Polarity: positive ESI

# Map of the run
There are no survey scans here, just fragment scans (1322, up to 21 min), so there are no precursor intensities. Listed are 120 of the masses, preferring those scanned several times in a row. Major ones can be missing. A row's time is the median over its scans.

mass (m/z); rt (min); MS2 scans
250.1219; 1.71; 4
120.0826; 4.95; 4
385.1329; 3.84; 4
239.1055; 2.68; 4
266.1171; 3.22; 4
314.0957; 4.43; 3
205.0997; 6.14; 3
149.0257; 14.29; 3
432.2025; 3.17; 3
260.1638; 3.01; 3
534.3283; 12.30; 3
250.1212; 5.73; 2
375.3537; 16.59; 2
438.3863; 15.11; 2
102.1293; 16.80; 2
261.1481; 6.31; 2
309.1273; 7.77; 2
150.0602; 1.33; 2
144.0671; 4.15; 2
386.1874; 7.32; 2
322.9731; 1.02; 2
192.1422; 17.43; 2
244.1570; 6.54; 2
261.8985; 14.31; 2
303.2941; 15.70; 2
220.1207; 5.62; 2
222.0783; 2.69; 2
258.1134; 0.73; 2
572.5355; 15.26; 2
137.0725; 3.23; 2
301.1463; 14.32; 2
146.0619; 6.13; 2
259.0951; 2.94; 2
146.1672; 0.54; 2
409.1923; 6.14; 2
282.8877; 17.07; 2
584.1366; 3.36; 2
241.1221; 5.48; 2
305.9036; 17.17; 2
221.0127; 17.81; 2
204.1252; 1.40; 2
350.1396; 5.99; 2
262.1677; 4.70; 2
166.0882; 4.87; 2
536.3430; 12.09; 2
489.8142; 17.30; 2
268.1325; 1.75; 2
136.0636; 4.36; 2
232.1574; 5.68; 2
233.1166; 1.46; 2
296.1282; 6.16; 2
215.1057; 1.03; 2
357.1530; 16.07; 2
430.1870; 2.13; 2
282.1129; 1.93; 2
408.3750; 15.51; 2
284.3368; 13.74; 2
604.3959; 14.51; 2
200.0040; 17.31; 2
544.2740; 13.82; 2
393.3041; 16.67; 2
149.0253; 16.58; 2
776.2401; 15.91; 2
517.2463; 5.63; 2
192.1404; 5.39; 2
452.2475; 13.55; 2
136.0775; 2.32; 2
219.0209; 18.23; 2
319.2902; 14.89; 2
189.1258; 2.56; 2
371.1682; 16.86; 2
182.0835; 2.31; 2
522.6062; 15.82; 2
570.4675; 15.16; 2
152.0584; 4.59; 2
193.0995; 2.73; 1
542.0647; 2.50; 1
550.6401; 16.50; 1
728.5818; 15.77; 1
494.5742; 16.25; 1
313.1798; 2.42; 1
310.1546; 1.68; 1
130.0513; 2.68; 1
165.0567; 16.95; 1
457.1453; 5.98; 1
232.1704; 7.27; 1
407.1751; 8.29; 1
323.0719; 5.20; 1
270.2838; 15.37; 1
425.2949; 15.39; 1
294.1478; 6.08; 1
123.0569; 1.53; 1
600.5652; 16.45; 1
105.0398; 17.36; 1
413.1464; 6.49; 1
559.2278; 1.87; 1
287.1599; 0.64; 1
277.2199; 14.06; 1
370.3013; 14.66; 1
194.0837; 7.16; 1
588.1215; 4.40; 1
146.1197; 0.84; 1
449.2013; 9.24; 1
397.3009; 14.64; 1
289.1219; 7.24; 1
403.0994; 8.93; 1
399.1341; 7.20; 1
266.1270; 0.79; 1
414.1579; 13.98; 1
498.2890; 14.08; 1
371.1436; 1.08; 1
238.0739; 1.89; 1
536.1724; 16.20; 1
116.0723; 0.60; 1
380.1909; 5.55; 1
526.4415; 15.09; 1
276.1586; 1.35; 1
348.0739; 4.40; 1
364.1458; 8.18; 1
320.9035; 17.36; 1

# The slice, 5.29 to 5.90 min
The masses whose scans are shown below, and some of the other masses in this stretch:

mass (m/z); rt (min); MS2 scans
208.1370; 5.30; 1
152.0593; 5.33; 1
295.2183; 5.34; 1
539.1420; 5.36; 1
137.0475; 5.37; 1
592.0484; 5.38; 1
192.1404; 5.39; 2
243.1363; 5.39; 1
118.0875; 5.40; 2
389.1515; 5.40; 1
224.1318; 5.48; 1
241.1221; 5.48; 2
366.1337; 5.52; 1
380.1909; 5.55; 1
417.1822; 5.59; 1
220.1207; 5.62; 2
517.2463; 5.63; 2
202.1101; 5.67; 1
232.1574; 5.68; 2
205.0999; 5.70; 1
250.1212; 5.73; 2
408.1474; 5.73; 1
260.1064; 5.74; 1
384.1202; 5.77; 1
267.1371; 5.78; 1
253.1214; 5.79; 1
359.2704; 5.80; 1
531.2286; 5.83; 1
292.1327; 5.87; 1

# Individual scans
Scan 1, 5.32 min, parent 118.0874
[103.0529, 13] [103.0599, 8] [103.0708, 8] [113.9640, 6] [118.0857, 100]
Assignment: Best ion formula, uncertain: C5H12NO2+.

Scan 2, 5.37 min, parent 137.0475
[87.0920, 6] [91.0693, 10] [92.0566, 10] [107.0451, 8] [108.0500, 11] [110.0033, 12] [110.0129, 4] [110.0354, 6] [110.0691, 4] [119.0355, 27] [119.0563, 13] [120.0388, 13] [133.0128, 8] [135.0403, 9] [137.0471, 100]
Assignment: Likely formula C5H4N4O ([M+H]+, ion C5H5N4O+).

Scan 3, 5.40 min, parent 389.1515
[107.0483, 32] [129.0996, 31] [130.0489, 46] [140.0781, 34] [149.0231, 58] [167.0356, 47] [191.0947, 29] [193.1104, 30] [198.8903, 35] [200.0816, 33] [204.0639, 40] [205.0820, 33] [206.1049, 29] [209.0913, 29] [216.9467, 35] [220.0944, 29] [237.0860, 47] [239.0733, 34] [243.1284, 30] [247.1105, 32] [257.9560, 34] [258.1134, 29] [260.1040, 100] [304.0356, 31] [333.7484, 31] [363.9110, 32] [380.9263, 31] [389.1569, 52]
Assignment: Mass differences fit C5H7NO3 to 260.1040. No formula scored well. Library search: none.

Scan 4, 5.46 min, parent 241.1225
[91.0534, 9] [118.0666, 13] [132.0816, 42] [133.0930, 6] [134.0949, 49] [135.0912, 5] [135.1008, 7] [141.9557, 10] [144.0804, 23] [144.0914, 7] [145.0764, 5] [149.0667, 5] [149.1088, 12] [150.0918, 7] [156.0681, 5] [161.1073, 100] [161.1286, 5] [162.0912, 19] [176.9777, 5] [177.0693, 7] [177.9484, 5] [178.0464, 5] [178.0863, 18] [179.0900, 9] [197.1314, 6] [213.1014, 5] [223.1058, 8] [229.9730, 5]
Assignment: No formula scored well. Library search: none.

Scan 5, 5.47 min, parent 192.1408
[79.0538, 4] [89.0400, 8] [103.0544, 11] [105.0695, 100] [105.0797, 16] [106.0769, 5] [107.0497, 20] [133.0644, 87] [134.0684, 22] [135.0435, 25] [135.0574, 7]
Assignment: Best ion formula, uncertain: C12H18NO+. Confidence 0.84.
Fragment ions:
133.0644 = C9H9O+ (loss of C3H9N)
107.0497 = C7H7O+ (loss of C5H11N)
105.0695 = C8H9+ (loss of C4H9NO)
103.0544 = C8H7+ (loss of C4H11NO)
89.0400 = C7H5+
79.0538 = C6H7+

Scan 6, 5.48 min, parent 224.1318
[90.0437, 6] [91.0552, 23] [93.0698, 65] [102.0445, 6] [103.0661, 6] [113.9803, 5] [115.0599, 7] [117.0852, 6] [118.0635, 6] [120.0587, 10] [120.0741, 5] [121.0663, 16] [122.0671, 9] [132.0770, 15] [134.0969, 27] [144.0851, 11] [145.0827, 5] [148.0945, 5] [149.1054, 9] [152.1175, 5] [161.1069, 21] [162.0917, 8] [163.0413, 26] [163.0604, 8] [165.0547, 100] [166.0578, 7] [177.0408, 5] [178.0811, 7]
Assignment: Best ion formula, uncertain: C12H18NO3+. Confidence 0.59.
Fragment ions:
165.0547 = C9H9O3+ (loss of C3H9N)
162.0917 = C10H12NO+ (loss of C2H6O2)
134.0969 = C9H12N+ (loss of C3H6O3)
121.0663 = C8H9O+
118.0635 = C8H8N+
93.0698 = C7H9+
91.0552 = C7H7+

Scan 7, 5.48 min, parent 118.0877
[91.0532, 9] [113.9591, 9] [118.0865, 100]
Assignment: Best ion formula, uncertain: C5H12NO2+. A better scan would help confirm this.

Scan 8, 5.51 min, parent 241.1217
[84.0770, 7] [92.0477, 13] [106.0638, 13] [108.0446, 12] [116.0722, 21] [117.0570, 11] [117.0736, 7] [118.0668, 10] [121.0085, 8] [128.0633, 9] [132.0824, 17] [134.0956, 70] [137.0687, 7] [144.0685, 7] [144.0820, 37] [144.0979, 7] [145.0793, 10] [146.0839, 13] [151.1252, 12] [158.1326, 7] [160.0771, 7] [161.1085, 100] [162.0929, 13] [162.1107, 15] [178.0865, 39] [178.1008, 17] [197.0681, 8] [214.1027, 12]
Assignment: By mass alone: 116.0722 C5H10NO2+. No formula scored well. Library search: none.

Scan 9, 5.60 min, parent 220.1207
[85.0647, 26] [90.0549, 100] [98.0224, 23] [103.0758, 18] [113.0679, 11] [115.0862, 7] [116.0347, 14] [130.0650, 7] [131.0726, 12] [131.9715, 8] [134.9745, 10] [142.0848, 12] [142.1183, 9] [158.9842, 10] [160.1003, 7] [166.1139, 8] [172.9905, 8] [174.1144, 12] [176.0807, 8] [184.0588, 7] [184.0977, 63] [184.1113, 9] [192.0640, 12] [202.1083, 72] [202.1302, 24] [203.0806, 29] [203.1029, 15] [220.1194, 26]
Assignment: [M+H]+ of C9H17NO5; best candidate, uncertain: pantothenic acid, CC(C)(CO)C(O)C(=O)NCCC(=O)O. Confidence 0.58.
Ranked candidates for C9H17NO5 [M+H]+:
pantothenic acid, CC(C)(CO)C(O)C(=O)NCCC(=O)O: 0.58
not listed: 0.42
Fragment ions:
220.1194 = precursor
202.1083 = C9H16NO4+ (loss of H2O)
184.0977 = C9H14NO3+ (loss of 2 H2O)
174.1144 = C8H16NO3+ (loss of CH2O2)
142.0848 = C7H12NO2+ (loss of C2H6O3)
130.0650 = C9H8N+
116.0347 = C4H6NO3+
103.0758 = C5H11O2+
98.0224 = C4H4NO2+
90.0549 = C3H8NO2+
85.0647 = C5H9O+

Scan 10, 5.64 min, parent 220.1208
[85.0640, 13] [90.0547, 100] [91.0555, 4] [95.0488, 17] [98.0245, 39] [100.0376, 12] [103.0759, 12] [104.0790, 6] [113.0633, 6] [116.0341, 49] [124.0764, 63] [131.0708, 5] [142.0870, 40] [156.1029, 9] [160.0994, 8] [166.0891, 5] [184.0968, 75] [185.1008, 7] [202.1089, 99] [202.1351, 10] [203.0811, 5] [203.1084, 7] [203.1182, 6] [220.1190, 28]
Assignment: Ion formula C9H18NO5+; adduct and structure open. Confidence 1.00. Class: Organooxygen compounds.
Fragment ions:
220.1190 = precursor
202.1089 = C9H16NO4+ (loss of H2O)
184.0968 = C9H14NO3+ (loss of 2 H2O)
156.1029 = C8H14NO2+ (loss of CH2O2 + H2O)
142.0870 = C7H12NO2+ (loss of C2H6O3)
131.0708 = C6H11O3+ (loss of C3H7NO2)
124.0764 = C7H10NO+
116.0341 = C4H6NO3+
103.0759 = C5H11O2+
100.0376 = C4H6NO2+
98.0245 = C4H4NO2+
95.0488 = C6H7O+
90.0547 = C3H8NO2+
85.0640 = C5H9O+

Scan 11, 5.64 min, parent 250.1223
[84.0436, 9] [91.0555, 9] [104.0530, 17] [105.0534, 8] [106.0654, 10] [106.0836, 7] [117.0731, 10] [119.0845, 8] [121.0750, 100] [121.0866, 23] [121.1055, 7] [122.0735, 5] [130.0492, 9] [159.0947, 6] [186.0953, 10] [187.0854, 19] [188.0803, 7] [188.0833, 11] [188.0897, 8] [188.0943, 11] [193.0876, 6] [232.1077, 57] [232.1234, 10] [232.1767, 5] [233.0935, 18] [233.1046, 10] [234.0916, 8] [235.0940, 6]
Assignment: Best ion formula, uncertain: C12H16N3O3+. Confidence 0.58.
Fragment ions:
233.0935 = C12H13N2O3+ (loss of NH3)
232.1077 = C12H14N3O2+ (loss of H2O)
193.0876 = C11H13O3+ (loss of CH3N3)
188.0803 = C10H10N3O+ (loss of C2H6O2)
187.0854 = C11H11N2O+ (loss of CH5NO2)
130.0492 = C5H8NO3+
121.0750 = C7H9N2+
119.0845 = C9H11+
106.0654 = C7H8N+
91.0555 = C7H7+
84.0436 = C4H6NO+

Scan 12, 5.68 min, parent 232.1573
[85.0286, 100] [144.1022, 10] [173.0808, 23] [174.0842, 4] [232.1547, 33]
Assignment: acylcarnitine; CAR 4:0; C11H21NO4; [M+H]+.
Fragment ions:
232.1547 = precursor
173.0808 = C8H13O4+ (loss of C3H9N)
144.1022 = C7H14NO2+ (loss of C4H8O2)
85.0286 = C4H5O2+

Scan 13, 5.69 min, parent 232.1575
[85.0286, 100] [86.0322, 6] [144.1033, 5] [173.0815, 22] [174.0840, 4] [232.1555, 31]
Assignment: Fragments are those of a acylcarnitine. Mass fits CAR 4:0, C11H21NO4, as [M+H]+.
Fragment ions:
232.1555 = precursor
173.0815 = C8H13O4+ (loss of C3H9N)
144.1033 = C7H14NO2+ (loss of C4H8O2)
85.0286 = C4H5O2+

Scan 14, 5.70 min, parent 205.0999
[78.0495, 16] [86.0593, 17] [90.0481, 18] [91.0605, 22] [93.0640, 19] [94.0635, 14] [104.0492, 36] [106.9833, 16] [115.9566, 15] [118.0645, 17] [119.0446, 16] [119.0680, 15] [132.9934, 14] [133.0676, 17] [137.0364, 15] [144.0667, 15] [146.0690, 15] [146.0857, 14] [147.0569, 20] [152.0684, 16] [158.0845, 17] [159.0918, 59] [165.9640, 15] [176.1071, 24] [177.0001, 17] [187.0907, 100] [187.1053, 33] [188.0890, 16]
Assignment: Likely formula C11H12N2O2 ([M+H]+, ion C11H13N2O2+). Much of the strong signal is not assigned to this ion.

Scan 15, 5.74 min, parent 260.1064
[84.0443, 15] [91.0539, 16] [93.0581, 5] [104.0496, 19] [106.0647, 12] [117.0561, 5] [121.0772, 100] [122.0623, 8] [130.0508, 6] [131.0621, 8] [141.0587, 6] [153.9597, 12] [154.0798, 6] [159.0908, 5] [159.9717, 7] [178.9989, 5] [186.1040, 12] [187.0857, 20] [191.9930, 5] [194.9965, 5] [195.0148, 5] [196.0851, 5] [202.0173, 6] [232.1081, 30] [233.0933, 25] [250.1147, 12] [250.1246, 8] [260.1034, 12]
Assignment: [M+H]+ of C13H13N3O3; best candidate, uncertain: Lenalidomide, Nc1cccc2c1CN(C1CCC(=O)NC1=O)C2=O. Confidence 0.58.
Ranked candidates for C13H13N3O3 [M+H]+:
Lenalidomide, Nc1cccc2c1CN(C1CCC(=O)NC1=O)C2=O: 0.58
not listed: 0.42
Fragment ions:
260.1034 = precursor
233.0933 = C12H13N2O3+ (loss of HCN)
232.1081 = C12H14N3O2+ (loss of CO)
187.0857 = C11H11N2O+ (loss of C2H3NO2)
186.1040 = C11H12N3+ (loss of C2H2O3)
159.0908 = C10H11N2+
131.0621 = C8H7N2+
130.0508 = C5H8NO3+
121.0772 = C7H9N2+
117.0561 = C5H9O3+
106.0647 = C7H8N+
104.0496 = C7H6N+
91.0539 = C7H7+
84.0443 = C4H6NO+

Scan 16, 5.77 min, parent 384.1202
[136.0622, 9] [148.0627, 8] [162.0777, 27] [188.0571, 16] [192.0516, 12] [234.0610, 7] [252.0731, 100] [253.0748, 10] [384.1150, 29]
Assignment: C14H17N5O8, seen as [M+H]+; assigned to S-N6-succinyladenosine, O=C(O)CC(Nc1ncnc2c1ncn2C1OC(CO)C(O)C1O)C(=O)O. Confidence 0.96. Class: Purine nucleosides.
Ranked candidates for C14H17N5O8 [M+H]+:
S-N6-succinyladenosine, O=C(O)CC(Nc1ncnc2c1ncn2C1OC(CO)C(O)C1O)C(=O)O: 0.96
not listed: 0.04
Fragment ions:
384.1150 = precursor
252.0731 = C9H10N5O4+ (piece *n1cnc2c(NC(CC(=O)O)C(=O)O)ncnc21)
148.0627 = C6H6N5+

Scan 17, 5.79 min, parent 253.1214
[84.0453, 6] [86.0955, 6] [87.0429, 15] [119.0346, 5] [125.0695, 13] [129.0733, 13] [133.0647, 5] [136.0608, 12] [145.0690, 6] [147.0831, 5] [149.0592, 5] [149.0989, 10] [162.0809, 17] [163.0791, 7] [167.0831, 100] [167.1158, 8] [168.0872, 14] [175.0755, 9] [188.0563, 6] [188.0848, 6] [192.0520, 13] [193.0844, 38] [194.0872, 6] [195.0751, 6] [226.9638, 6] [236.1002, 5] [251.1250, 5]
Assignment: By mass alone: 87.0429 C4H7O2+, 86.0955 C5H12N+, 84.0453 C4H6NO+. Ranked ion formulas (unconfirmed): C12H17N2O4+ 0.20. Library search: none.

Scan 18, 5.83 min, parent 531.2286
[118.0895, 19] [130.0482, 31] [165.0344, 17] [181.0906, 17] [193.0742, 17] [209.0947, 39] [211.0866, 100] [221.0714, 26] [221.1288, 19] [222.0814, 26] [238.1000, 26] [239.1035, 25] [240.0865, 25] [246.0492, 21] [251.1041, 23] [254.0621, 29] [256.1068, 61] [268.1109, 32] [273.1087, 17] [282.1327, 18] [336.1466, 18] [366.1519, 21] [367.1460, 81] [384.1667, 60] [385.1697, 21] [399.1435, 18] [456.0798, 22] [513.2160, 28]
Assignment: Mass differences fit H2O to 513.2160. Ranked ion formulas (unconfirmed): C32H32N2NaO4+ 0.45. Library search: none.

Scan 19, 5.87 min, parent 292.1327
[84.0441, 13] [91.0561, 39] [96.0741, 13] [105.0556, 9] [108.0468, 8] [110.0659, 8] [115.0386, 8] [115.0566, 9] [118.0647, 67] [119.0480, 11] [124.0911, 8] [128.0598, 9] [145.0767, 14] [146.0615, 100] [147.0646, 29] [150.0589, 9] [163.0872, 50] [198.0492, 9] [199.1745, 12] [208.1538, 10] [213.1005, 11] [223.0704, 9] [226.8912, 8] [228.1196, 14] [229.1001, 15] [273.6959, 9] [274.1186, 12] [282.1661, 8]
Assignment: Mass differences fit H2O to 274.1186, C5H7NO3 to 163.0872. Ranked ion formulas (unconfirmed): C12H23NO5P+ 0.58; C14H18N3O4+ 0.42. Top candidate: [M+H]+ of C12H22NO5P. Assuming C12H23NO5P+: assigned ions: 274.1186 C12H21NO4P+, 229.1001 C11H18O3P+, 146.0615 C9H8NO+, 119.0480 C8H7O+, 118.0647 C8H8N+, 91.0561 C7H7+, 84.0441 C4H6NO+. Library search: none.

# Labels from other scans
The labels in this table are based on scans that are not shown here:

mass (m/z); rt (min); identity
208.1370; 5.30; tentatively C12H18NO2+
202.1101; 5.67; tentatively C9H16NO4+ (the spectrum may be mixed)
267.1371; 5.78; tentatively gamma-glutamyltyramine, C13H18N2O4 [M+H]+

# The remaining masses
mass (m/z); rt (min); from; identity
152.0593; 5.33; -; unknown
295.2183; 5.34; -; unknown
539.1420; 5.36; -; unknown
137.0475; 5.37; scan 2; probably C5H4N4O [M+H]+
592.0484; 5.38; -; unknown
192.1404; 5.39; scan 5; tentatively C12H18NO+
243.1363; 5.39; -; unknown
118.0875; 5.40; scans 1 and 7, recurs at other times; tentatively C5H12NO2+ (perhaps background, or a peak's tail)
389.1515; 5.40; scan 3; unknown
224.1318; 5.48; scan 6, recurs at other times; tentatively C12H18NO3+ (perhaps background, or a peak's tail)
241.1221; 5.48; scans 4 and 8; unknown
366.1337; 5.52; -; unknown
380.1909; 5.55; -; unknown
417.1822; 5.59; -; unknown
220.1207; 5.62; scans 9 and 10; tentatively pantothenic acid, C9H17NO5 [M+H]+
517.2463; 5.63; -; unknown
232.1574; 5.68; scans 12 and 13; CAR 4:0, C11H21NO4 [M+H]+
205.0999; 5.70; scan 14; probably C11H12N2O2 [M+H]+ (the spectrum may be mixed)
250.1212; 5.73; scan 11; tentatively C12H16N3O3+
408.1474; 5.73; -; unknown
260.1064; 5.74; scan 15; tentatively Lenalidomide, C13H13N3O3 [M+H]+
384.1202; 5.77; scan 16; S-N6-succinyladenosine, C14H17N5O8 [M+H]+
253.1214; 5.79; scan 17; unknown
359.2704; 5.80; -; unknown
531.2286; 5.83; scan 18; unknown
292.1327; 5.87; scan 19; unknown